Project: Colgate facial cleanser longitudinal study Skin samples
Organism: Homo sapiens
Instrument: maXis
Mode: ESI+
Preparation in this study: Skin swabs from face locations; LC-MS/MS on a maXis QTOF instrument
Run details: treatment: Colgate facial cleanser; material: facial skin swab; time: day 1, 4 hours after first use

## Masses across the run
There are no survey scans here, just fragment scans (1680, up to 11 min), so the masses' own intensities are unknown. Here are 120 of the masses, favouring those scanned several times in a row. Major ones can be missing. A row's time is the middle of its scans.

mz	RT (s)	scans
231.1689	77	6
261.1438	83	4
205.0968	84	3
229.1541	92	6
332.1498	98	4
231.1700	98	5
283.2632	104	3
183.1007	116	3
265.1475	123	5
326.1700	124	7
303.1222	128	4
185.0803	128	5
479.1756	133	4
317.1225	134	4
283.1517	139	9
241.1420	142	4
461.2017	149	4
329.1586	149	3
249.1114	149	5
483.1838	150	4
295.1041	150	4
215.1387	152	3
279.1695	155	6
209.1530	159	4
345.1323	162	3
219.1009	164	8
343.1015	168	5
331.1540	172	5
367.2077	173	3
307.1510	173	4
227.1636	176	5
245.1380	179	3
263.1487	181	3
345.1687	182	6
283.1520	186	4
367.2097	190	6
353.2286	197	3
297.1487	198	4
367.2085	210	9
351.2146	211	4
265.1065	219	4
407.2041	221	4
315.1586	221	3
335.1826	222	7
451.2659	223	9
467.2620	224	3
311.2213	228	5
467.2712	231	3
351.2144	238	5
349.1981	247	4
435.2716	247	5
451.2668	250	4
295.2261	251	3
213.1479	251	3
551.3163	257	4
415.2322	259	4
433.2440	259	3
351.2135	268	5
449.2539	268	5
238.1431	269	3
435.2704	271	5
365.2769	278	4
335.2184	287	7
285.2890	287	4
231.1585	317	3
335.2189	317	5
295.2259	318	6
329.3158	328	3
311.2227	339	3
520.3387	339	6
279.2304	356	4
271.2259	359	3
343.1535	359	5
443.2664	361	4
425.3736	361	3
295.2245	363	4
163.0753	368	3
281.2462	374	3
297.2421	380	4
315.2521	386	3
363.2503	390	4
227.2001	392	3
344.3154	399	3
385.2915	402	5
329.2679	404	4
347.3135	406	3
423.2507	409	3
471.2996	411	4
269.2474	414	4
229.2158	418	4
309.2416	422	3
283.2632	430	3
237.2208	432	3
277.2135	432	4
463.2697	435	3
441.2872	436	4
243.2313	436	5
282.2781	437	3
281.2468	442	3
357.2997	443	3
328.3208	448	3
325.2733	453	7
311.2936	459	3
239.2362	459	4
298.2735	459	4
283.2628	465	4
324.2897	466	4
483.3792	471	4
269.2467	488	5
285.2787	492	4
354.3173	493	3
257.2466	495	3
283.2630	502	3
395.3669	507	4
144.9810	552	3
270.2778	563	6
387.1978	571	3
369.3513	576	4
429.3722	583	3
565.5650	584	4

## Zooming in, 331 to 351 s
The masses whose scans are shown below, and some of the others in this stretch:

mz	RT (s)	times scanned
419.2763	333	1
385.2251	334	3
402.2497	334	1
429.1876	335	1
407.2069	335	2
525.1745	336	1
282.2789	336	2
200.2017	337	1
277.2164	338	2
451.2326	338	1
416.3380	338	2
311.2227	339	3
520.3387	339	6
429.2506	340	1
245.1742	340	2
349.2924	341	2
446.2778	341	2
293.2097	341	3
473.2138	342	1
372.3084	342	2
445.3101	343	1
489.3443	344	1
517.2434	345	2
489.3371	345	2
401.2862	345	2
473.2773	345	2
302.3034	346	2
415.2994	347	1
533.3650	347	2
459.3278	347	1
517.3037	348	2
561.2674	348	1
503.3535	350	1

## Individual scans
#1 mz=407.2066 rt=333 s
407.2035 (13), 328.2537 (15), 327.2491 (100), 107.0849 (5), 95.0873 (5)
C17H36NaO7S+; most likely C17H36O7S as [M+Na]+. No structure assigned. Class: Organic sulfuric acids and derivatives.
Peak formulas, by exact mass: 107.0849 C8H11+; 327.2491 C17H36NaO4+; 407.2035 precursor
Chance of each structure for C17H36O7S [M+Na]+: 0.45 2-[2-(2-undecoxyethoxy)ethoxy]ethyl hydrogen sulfate, CCCCCCCCCCCOCCOCCOCCOS(=O)(=O)O; 0.55 none of these

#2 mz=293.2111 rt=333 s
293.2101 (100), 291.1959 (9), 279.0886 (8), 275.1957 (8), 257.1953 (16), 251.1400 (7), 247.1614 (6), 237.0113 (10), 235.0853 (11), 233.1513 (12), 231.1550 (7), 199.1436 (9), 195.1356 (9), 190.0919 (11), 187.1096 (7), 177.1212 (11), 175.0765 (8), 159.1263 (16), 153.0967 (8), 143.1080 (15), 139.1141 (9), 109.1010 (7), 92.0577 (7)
Ion formula probably C18H29O3+.

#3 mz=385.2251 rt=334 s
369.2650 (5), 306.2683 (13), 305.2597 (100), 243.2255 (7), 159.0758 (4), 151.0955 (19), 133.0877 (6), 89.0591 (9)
Elutes with scan 1, and together they fit one molecule, C17H36O7S, as [M+Na]+ there and [M+H]+ here. The ion is then C17H37O7S+.

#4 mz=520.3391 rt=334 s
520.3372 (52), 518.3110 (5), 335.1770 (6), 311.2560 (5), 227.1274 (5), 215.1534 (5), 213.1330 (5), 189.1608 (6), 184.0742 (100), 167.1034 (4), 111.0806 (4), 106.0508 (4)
Tentatively the lipid LPC 18:2 (C26H50NO7P, [M+H]+).
Peak formulas, by exact mass: 106.0508 C3H8NO3+; 111.0806 C7H11O+; 227.1274 C12H19O4+; 311.2560 C19H35O3+; 520.3372 precursor

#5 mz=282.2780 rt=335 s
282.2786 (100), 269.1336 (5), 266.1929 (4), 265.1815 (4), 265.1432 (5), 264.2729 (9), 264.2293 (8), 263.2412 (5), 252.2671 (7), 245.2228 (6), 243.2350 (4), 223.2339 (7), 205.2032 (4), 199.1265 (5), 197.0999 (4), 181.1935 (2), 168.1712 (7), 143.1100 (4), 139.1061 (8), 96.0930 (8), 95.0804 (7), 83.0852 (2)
Ion formula probably C18H36NO+.

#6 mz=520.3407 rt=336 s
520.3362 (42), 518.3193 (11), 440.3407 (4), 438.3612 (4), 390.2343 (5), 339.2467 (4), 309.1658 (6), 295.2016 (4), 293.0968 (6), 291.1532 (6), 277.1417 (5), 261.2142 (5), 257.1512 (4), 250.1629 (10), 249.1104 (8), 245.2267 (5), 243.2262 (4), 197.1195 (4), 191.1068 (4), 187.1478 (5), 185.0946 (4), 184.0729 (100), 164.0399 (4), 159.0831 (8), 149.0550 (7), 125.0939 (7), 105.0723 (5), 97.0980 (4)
Tentatively the lipid LPC 18:2 (C26H50NO7P, [M+H]+).
Peak formulas, by exact mass: 184.0729 C5H15NO4P+; 187.1478 C14H19+; 191.1068 C12H15O2+; 245.2267 C18H29+; 249.1104 C14H17O4+; 277.1417 C16H21O4+; 295.2016 C14H32O4P+; 520.3362 precursor

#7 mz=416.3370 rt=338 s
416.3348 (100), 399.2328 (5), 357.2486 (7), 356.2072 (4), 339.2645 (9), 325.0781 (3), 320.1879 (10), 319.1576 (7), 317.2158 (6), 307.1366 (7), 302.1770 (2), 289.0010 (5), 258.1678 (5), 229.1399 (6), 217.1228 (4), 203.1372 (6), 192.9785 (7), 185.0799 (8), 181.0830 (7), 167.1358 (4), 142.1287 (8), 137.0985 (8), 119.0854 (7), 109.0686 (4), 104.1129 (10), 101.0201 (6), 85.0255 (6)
Ion formula probably C23H46NO5+. This scan alone may not settle the call.

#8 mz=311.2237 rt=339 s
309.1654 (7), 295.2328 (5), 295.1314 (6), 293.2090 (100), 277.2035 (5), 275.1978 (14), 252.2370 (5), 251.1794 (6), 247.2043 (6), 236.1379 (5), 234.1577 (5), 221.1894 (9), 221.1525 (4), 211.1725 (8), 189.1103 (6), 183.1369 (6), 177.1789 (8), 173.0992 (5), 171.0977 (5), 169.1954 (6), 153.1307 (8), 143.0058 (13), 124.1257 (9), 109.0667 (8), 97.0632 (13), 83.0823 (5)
C18H31O4+; most likely C18H30O4 as [M+H]+. No structure assigned. This scan alone may not settle the call.
Peak formulas, by exact mass: 169.1954 C12H25+; 183.1369 C11H19O2+; 189.1103 C9H17O4+; 221.1525 C14H21O2+; 221.1894 C15H25O+; 247.2043 C17H27O+; 275.1978 C18H27O2+; 293.2090 C18H29O3+

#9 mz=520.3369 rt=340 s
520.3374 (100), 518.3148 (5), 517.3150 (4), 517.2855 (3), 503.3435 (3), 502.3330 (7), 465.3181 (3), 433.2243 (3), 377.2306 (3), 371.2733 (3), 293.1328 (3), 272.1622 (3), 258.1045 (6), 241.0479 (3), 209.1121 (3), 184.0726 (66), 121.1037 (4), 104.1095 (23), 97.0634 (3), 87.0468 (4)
Tentatively the lipid LPC 18:2 (C26H50NO7P, [M+H]+).
Peak formulas, by exact mass: 97.0634 C6H9O+; 184.0726 C5H15NO4P+; 520.3374 precursor

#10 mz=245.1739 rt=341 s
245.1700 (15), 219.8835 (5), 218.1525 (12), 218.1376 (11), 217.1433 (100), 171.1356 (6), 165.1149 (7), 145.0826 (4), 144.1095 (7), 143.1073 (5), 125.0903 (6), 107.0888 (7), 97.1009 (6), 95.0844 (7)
Tentatively Diethyl azelate, CCOC(=O)CCCCCCCC(=O)OCC or a related isomer (C13H24O4, [M+H]+).
Peak formulas, by exact mass: 95.0844 C7H11+; 97.1009 C7H13+; 143.1073 C8H15O2+; 217.1433 C11H21O4+
Chance of each structure for C13H24O4 [M+H]+: 0.39 Diethyl azelate, CCOC(=O)CCCCCCCC(=O)OCC; 0.61 none of these

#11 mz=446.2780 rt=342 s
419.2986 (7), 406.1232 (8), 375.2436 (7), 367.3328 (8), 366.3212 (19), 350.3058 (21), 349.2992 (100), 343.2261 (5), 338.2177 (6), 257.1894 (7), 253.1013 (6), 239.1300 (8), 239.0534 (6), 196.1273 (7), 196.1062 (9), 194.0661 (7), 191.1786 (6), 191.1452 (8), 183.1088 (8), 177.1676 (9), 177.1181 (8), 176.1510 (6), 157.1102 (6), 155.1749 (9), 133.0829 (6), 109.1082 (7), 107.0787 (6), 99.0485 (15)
Ion formula probably C19H44NO8S+. This scan alone may not settle the call.

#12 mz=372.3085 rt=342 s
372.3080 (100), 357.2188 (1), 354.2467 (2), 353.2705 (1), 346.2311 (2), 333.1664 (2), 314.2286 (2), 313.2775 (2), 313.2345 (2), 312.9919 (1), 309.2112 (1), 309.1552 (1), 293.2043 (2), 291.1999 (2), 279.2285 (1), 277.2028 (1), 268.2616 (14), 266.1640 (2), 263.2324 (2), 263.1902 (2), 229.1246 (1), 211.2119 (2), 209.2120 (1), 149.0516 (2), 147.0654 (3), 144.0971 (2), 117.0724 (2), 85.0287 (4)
Ion formula probably C21H42NO4+. This scan alone may not settle the call.

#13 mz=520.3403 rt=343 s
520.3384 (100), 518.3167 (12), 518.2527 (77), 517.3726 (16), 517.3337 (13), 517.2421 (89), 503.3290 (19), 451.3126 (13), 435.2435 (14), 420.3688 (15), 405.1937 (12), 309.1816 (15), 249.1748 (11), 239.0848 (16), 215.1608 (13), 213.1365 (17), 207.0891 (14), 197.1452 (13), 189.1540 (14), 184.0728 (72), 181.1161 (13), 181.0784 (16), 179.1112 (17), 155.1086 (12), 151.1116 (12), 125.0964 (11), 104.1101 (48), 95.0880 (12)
Ion formula probably C26H51NO7P+. Some main peaks are unassigned, so the spectrum may be mixed.

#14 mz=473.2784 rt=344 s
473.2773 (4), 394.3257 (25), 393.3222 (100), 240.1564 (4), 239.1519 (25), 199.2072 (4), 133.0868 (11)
Ion formula probably C21H45O9S+. Another ion of the same compound would help confirm this.
Peak formulas, by exact mass: 133.0868 C6H13O3+; 393.3222 C21H45O6+; 473.2773 precursor

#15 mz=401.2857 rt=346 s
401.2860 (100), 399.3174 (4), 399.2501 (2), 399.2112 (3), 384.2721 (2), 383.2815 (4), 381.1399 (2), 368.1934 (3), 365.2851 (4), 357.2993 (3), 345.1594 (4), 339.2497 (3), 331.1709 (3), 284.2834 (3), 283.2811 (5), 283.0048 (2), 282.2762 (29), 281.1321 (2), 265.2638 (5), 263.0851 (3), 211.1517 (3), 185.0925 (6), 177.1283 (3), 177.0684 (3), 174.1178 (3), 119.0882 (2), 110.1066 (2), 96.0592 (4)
Ion formula probably C20H42NaO6+. Another ion of the same compound would help confirm this.

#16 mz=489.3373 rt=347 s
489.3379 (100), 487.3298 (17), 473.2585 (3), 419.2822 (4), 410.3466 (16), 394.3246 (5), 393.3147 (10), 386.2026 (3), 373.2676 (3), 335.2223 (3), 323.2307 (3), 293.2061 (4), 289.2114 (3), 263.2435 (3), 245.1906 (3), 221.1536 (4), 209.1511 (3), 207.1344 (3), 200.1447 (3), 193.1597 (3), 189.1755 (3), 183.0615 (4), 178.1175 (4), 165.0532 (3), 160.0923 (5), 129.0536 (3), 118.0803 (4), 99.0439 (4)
Ion formula probably C24H50NaO8+. Another ion of the same compound would help confirm this.

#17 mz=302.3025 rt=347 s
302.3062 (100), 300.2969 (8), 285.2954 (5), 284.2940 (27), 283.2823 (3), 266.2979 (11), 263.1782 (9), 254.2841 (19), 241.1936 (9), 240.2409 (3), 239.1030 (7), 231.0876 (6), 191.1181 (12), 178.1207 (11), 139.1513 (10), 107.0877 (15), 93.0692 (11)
Composition C18H40NO2+; not identified further. This scan alone may not settle the call.

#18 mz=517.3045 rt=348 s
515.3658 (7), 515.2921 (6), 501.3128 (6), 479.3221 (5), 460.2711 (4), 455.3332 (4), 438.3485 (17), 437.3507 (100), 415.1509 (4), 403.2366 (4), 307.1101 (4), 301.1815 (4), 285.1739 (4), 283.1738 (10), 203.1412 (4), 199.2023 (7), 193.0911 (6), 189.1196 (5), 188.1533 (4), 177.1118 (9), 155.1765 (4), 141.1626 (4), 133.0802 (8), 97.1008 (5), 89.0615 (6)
Ion formula probably C23H49O10S+. This scan alone may not settle the call.

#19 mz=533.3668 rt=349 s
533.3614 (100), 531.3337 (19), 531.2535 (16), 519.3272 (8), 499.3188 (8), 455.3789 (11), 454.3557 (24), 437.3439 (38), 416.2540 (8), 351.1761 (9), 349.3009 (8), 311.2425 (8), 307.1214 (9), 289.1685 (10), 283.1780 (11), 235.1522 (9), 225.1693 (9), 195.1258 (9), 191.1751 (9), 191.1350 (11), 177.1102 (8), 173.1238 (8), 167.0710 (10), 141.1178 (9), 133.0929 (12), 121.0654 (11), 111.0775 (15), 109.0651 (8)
Ion formula probably C26H54NaO9+. Another ion of the same compound would help confirm this.

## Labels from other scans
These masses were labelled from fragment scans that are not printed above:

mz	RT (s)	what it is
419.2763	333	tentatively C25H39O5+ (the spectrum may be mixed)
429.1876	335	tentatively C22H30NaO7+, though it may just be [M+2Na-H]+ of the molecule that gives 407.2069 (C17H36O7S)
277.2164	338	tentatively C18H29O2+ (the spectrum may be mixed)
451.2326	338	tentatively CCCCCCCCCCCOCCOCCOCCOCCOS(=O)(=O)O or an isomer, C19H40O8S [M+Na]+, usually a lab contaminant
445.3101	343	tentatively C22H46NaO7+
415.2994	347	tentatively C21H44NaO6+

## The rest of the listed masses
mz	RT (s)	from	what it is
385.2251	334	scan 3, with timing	probably [M+H]+ of the molecule that gives 407.2069 (C17H36O7S)
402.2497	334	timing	probably [M+NH4]+ of the molecule that gives 407.2069 (C17H36O7S)
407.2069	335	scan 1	probably C17H36O7S [M+Na]+
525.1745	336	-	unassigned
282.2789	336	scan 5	tentatively C18H36NO+
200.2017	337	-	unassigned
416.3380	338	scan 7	tentatively C23H46NO5+
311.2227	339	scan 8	probably C18H30O4 [M+H]+
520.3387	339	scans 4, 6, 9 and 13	tentatively LPC 18:2, C26H50NO7P [M+H]+
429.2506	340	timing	probably [M+H]+ of the molecule that gives 451.2326 (tentatively CCCCCCCCCCCOCCOCCOCCOCCOS(=O)(=O)O or an isomer), usually a lab contaminant
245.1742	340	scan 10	tentatively Diethyl azelate or an isomer, C13H24O4 [M+H]+, usually a lab contaminant
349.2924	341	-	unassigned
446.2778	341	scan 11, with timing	probably [M+NH4]+ of the molecule that gives 451.2326 (tentatively CCCCCCCCCCCOCCOCCOCCOCCOS(=O)(=O)O or an isomer), usually a lab contaminant
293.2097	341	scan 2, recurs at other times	tentatively C18H29O3+ (perhaps background, or a peak's tail)
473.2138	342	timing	probably [M+2Na-H]+ of the molecule that gives 451.2326 (tentatively CCCCCCCCCCCOCCOCCOCCOCCOS(=O)(=O)O or an isomer), usually a lab contaminant
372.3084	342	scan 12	tentatively C21H42NO4+
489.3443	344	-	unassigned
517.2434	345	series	likely a PEG-type polymer or detergent, in a series with steps of C2H4O
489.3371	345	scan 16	tentatively C24H50NaO8+
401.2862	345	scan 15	tentatively C20H42NaO6+
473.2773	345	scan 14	tentatively C21H45O9S+
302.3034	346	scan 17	probably C18H40NO2+
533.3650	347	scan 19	tentatively C26H54NaO9+
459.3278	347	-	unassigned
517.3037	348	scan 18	tentatively C23H49O10S+
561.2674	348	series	likely a PEG-type polymer or detergent, in a series with steps of C2H4O
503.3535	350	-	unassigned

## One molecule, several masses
- At 335 s, 3 masses probably come from one molecule, C17H36O7S: 407.2069 [M+Na]+, 385.2251 [M+H]+ and 402.2497 [M+NH4]+.
- At 338 s, 4 masses probably come from one molecule, tentatively CCCCCCCCCCCOCCOCCOCCOCCOS(=O)(=O)O or an isomer (C19H40O8S), usually a lab contaminant: 451.2326 [M+Na]+, 429.2506 [M+H]+, 446.2778 [M+NH4]+ and 473.2138 [M+2Na-H]+.